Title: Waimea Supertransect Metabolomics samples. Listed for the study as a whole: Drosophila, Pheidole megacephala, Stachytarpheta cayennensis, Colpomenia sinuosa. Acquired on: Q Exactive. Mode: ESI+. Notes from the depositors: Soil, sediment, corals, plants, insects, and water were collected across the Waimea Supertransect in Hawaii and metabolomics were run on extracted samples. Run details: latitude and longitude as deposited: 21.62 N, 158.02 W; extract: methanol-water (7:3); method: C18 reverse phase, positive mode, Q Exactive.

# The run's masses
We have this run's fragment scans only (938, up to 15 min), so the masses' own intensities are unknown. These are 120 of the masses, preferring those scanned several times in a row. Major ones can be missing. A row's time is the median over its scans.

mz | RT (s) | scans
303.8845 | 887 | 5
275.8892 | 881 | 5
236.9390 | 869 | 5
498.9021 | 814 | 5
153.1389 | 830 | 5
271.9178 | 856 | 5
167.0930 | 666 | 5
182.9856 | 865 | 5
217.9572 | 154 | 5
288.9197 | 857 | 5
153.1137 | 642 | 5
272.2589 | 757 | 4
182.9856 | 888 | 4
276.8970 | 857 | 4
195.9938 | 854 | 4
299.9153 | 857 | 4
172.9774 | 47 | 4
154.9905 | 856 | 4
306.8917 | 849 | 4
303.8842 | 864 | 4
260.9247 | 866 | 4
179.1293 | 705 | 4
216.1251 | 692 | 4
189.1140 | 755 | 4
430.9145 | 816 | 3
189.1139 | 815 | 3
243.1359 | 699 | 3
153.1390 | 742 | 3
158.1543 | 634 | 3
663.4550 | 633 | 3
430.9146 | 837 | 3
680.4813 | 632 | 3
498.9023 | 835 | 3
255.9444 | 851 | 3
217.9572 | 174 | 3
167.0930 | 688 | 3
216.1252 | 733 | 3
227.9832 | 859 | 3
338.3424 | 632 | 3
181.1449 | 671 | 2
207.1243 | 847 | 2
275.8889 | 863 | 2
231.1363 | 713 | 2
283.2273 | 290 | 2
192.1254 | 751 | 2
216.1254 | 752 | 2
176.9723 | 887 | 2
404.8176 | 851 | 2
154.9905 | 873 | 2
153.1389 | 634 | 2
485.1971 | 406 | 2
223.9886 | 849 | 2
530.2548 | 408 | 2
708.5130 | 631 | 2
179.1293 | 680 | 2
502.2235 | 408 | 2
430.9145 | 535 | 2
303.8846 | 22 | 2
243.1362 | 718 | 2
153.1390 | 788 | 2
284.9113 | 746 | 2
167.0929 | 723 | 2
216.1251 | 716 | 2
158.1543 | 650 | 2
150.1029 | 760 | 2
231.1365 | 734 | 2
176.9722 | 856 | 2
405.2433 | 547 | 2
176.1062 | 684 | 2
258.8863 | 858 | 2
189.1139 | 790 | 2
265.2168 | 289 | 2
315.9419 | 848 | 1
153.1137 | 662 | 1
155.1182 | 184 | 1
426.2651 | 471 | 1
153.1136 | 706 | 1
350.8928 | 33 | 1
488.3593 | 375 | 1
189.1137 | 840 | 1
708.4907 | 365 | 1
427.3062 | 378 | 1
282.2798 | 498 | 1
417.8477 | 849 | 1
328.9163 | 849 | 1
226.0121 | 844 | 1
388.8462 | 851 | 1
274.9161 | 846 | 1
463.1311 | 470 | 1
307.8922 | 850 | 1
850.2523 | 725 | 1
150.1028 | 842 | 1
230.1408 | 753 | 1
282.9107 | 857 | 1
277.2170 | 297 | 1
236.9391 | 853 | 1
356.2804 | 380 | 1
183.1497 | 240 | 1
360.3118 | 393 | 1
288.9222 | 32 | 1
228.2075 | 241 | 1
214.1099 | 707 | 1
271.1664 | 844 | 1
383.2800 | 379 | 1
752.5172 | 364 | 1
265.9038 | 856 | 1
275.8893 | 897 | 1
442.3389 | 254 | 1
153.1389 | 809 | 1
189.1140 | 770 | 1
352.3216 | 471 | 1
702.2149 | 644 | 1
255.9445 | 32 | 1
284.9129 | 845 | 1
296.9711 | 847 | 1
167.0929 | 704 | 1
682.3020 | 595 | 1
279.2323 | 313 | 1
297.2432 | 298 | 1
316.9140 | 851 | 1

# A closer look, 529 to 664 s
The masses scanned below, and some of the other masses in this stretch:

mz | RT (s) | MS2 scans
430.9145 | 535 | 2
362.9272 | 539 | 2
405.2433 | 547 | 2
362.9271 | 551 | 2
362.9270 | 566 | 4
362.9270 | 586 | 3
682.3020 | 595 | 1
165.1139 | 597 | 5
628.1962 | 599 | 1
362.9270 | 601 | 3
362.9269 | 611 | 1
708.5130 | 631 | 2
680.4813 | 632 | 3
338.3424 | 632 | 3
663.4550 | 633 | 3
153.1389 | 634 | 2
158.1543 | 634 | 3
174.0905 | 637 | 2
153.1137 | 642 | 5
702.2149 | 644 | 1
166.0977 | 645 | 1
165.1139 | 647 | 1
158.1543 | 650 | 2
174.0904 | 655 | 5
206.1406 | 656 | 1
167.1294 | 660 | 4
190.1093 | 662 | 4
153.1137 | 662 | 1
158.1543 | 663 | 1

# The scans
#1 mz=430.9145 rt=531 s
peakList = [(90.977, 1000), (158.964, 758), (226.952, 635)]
Likely salt cluster ion.

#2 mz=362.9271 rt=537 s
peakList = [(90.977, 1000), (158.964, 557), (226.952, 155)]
Likely salt cluster ion.

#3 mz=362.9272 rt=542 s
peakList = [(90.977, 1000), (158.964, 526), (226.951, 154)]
Likely salt cluster ion.

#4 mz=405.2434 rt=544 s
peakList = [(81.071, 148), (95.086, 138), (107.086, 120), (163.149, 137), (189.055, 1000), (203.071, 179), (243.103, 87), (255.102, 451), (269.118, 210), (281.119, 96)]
Ranked ion formulas (unconfirmed): C27H33O3+, score 0.87. If C27H33O3+: assigned ions: 281.119 C18H17O3+, 269.118 C17H17O3+, 255.102 C16H15O3+, 243.103 C15H15O3+, 203.071 C12H11O3+, 189.055 C11H9O3+, 163.149 C12H19+, 107.086 C8H11+, 95.086 C7H11+, 81.071 C6H9+. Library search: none.

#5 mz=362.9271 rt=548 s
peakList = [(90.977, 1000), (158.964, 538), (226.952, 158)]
Likely salt cluster ion.

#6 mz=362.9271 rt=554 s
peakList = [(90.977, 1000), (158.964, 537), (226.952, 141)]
Likely salt cluster ion.

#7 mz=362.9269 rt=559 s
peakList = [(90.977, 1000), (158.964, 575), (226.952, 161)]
Likely salt cluster ion.

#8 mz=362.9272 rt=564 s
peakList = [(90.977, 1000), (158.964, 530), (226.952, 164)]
Likely salt cluster ion.

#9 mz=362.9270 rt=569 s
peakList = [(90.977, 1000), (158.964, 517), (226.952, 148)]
Likely salt cluster ion.

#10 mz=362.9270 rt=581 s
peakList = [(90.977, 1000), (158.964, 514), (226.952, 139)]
Likely salt cluster ion.

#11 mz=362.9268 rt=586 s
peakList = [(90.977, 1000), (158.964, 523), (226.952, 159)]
Likely salt cluster ion.

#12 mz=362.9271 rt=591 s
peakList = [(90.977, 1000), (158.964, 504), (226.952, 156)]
Likely salt cluster ion.

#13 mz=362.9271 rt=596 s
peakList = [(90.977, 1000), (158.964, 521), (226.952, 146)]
Likely salt cluster ion.

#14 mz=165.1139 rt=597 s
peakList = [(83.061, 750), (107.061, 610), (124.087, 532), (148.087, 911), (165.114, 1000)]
Composition C8H13N4+; not identified further.
Assigned peaks:
  83.061 C4H7N2+
  107.061 C6H7N2+
  124.087 C6H10N3+
  148.087 C8H10N3+
  165.114 C8H13N4+ (precursor)

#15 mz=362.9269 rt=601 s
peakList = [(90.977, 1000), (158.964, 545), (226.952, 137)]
Likely salt cluster ion.

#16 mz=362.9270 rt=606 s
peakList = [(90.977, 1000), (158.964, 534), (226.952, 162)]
Likely salt cluster ion.

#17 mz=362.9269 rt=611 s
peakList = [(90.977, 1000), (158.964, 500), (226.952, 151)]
Likely salt cluster ion.

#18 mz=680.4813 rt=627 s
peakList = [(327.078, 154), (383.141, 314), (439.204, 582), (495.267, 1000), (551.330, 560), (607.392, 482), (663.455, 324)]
[M+NH4]+ of C42H63O4P, probably Tris(2,4-di-tert-butylphenyl)phosphate, CC(C)(C)c1ccc(OP(=O)(Oc2ccc(C(C)(C)C)cc2C(C)(C)C)Oc2ccc(C(C)(C)C)cc2C(C)(C)C)c(C(C)(C)C)c1. Likely class: Organic phosphoric acids and derivatives.
Assigned peaks:
  383.141 C22H24O4P+
  439.204 C26H32O4P+
  495.267 C30H40O4P+
  551.330 C34H48O4P+
  663.455 C42H64O4P+
Structure candidates for C42H63O4P [M+NH4]+, most likely first:
  Tris(2,4-di-tert-butylphenyl)phosphate, CC(C)(C)c1ccc(OP(=O)(Oc2ccc(C(C)(C)C)cc2C(C)(C)C)Oc2ccc(C(C)(C)C)cc2C(C)(C)C)c(C(C)(C)C)c1: 84%
  not listed: 16%

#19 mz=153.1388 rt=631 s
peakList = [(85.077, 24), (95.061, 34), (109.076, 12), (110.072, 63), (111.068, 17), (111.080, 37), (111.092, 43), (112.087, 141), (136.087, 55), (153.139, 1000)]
Composition C9H17N2+; not identified further. This scan alone may not settle the call.

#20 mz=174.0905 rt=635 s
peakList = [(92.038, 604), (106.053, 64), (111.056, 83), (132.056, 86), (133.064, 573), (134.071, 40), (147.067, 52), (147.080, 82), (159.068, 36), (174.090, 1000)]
Neutral losses: HCN to 147.080. Low-mass fragments fit 159.068 C8H7N4+, 147.067 C7H7N4+, 132.056 C7H6N3+. No formula scored well. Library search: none.

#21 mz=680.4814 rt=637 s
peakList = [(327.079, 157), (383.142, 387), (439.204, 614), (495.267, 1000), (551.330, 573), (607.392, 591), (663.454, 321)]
[M+NH4]+ of C42H63O4P, probably Tris(2,4-di-tert-butylphenyl)phosphate, CC(C)(C)c1ccc(OP(=O)(Oc2ccc(C(C)(C)C)cc2C(C)(C)C)Oc2ccc(C(C)(C)C)cc2C(C)(C)C)c(C(C)(C)C)c1.
Assigned peaks:
  327.079 C18H16O4P+
  383.142 C22H24O4P+
  439.204 C26H32O4P+
  495.267 C30H40O4P+
  551.330 C34H48O4P+
  607.392 C38H56O4P+
  663.454 C42H64O4P+
Structure candidates for C42H63O4P [M+NH4]+, most likely first:
  Tris(2,4-di-tert-butylphenyl)phosphate, CC(C)(C)c1ccc(OP(=O)(Oc2ccc(C(C)(C)C)cc2C(C)(C)C)Oc2ccc(C(C)(C)C)cc2C(C)(C)C)c(C(C)(C)C)c1: 84%
  not listed: 16%

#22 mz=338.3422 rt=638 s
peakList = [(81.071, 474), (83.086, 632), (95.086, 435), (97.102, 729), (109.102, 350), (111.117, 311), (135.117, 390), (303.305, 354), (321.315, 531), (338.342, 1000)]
C22H44NO+; most likely C22H43NO as [M+H]+. No structure assigned.
Assigned peaks:
  81.071 C6H9+
  83.086 C6H11+
  95.086 C7H11+
  97.102 C7H13+
  109.102 C8H13+
  111.117 C8H15+
  135.117 C10H15+
  338.342 C22H44NO+ (precursor)

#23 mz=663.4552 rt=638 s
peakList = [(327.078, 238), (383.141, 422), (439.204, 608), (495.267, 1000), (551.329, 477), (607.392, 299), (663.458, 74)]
Elutes with scan 18, and together they fit one molecule, C42H63O4P, as [M+NH4]+ there and [M+H]+ here. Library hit: Tris(2,4-di-tert-butylphenyl)phosphate; C42H63O4P; [M+H]+; CC(C)(C)c1ccc(OP(=O)(Oc2ccc(C(C)(C)C)cc2C(C)(C)C)Oc2ccc(C(C)(C)C)cc2C(C)(C)C)c(C(C)(C)C)c1.
Assigned peaks:
  439.204 C26H32O4P+
  495.267 C30H40O4P+
  551.329 C34H48O4P+
  607.392 C38H56O4P+
  663.458 C42H64O4P+ (precursor)

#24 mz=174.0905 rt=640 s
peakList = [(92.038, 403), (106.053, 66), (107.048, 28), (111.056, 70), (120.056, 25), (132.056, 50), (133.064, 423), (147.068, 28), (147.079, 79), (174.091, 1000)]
Neutral losses: HCN to 147.079. Low-mass fragments fit 132.056 C7H6N3+, 120.056 C6H6N3+. No formula scored well. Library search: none.

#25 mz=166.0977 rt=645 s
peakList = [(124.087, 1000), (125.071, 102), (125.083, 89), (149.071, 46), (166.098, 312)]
C8H12N3O+; most likely C8H11N3O as [M+H]+. No structure assigned.
Assigned peaks:
  124.087 C6H10N3+
  125.071 C6H9N2O+
  149.071 C8H9N2O+
  166.098 C8H12N3O+ (precursor)
Structure candidates for C8H11N3O [M+H]+, most likely first:
  N-(2,5-dimethylpyrimidin-4-yl)acetamide, CC(=O)Nc1nc(C)ncc1C (in silico): 9%
  CC(=O)Nc1cnc(C)nc1C (in silico): 4%
  CC(=O)Nc1nc(C)cnc1C (in silico): 4%
  not listed: 83%

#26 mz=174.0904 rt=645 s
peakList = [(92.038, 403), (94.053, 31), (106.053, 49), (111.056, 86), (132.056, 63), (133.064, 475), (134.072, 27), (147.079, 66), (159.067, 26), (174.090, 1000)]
Neutral losses: HCN to 147.079. Low-mass fragments fit 159.067 C8H7N4+, 134.072 C7H8N3+, 132.056 C7H6N3+. No formula scored well. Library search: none.

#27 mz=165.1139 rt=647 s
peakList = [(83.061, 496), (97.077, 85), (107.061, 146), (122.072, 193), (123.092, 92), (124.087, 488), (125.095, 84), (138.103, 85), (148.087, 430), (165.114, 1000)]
Composition C8H13N4+; not identified further.
Assigned peaks:
  83.061 C4H7N2+
  97.077 C5H9N2+
  107.061 C6H7N2+
  122.072 C6H8N3+
  123.092 C7H11N2+
  124.087 C6H10N3+
  138.103 C7H12N3+
  148.087 C8H10N3+
  165.114 C8H13N4+ (precursor)

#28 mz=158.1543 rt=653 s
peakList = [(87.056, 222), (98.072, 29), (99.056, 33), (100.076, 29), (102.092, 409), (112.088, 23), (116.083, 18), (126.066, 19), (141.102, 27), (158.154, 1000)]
C9H20NO+; most likely C9H19NO as [M+H]+. No structure assigned.
Assigned peaks:
  100.076 C5H10NO+
  102.092 C5H12NO+
  158.154 C9H20NO+ (precursor)

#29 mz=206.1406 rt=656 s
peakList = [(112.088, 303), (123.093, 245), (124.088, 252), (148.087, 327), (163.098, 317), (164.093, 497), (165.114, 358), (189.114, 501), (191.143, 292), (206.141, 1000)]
Composition C10H16N5+; not identified further.
Assigned peaks:
  112.088 C5H10N3+
  123.093 C7H11N2+
  124.088 C6H10N3+
  148.087 C8H10N3+
  163.098 C8H11N4+
  164.093 C7H10N5+
  165.114 C8H13N4+
  189.114 C10H13N4+
  206.141 C10H16N5+ (precursor)

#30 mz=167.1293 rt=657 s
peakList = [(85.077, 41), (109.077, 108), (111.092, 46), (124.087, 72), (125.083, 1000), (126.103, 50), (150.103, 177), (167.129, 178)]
Composition C8H15N4+; not identified further.
Assigned peaks:
  85.077 C4H9N2+
  109.077 C6H9N2+
  111.092 C6H11N2+
  124.087 C6H10N3+
  125.083 C5H9N4+
  126.103 C6H12N3+
  150.103 C8H12N3+
  167.129 C8H15N4+ (precursor)

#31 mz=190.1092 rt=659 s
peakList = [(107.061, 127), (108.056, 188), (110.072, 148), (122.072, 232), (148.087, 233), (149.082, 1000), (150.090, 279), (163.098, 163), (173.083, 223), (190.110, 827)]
Composition C9H12N5+; not identified further.
Assigned peaks:
  107.061 C6H7N2+
  108.056 C5H6N3+
  110.072 C5H8N3+
  122.072 C6H8N3+
  148.087 C8H10N3+
  149.082 C7H9N4+
  150.090 C7H10N4+•
  163.098 C8H11N4+
  173.083 C9H9N4+
  190.110 C9H12N5+ (precursor)

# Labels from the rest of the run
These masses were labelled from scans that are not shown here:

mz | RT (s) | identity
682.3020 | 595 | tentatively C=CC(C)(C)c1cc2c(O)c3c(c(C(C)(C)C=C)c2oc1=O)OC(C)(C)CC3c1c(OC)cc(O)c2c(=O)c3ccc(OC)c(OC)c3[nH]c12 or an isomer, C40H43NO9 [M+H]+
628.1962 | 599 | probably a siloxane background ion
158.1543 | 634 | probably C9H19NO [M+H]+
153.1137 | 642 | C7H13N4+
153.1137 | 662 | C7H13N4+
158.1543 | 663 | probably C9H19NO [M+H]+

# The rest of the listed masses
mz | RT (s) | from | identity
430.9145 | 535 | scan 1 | probably a salt cluster ion
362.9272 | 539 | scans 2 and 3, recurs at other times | probably a salt cluster ion (perhaps background, or a peak's tail)
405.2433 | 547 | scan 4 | unlabelled
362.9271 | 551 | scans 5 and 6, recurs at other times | probably a salt cluster ion (perhaps background, or a peak's tail)
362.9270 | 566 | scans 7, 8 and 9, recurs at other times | probably a salt cluster ion (perhaps background, or a peak's tail)
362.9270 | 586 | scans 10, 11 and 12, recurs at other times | probably a salt cluster ion (perhaps background, or a peak's tail)
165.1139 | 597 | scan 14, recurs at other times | C8H13N4+ (perhaps background, or a peak's tail)
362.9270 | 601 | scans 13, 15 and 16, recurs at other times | probably a salt cluster ion (perhaps background, or a peak's tail)
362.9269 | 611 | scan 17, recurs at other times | probably a salt cluster ion (perhaps background, or a peak's tail)
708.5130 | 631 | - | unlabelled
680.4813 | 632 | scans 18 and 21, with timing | probably [M+NH4]+ of the molecule that gives 663.4550 (putatively Tris(2,4-di-tert-butylphenyl)phosphate), usually a lab contaminant
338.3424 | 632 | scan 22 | probably C22H43NO [M+H]+
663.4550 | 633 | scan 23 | putatively Tris(2,4-di-tert-butylphenyl)phosphate, C42H63O4P [M+H]+, usually a lab contaminant
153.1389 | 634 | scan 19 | probably C9H17N2+
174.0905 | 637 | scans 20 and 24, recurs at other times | unlabelled (perhaps background, or a peak's tail)
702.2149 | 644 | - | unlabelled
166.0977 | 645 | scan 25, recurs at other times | probably C8H11N3O [M+H]+ (perhaps background, or a peak's tail)
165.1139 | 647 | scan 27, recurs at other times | C8H13N4+ (perhaps background, or a peak's tail)
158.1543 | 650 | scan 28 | probably C9H19NO [M+H]+
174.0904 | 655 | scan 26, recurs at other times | unlabelled (perhaps background, or a peak's tail)
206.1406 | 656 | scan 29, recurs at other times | C10H16N5+ (perhaps background, or a peak's tail)
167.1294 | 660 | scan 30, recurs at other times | C8H15N4+ (perhaps background, or a peak's tail)
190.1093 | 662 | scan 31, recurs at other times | C9H12N5+ (perhaps background, or a peak's tail)

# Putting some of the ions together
- At 633 s, 2 masses probably come from one molecule, putatively Tris(2,4-di-tert-butylphenyl)phosphate (C42H63O4P), usually a lab contaminant: 663.4550 [M+H]+ and 680.4813 [M+NH4]+.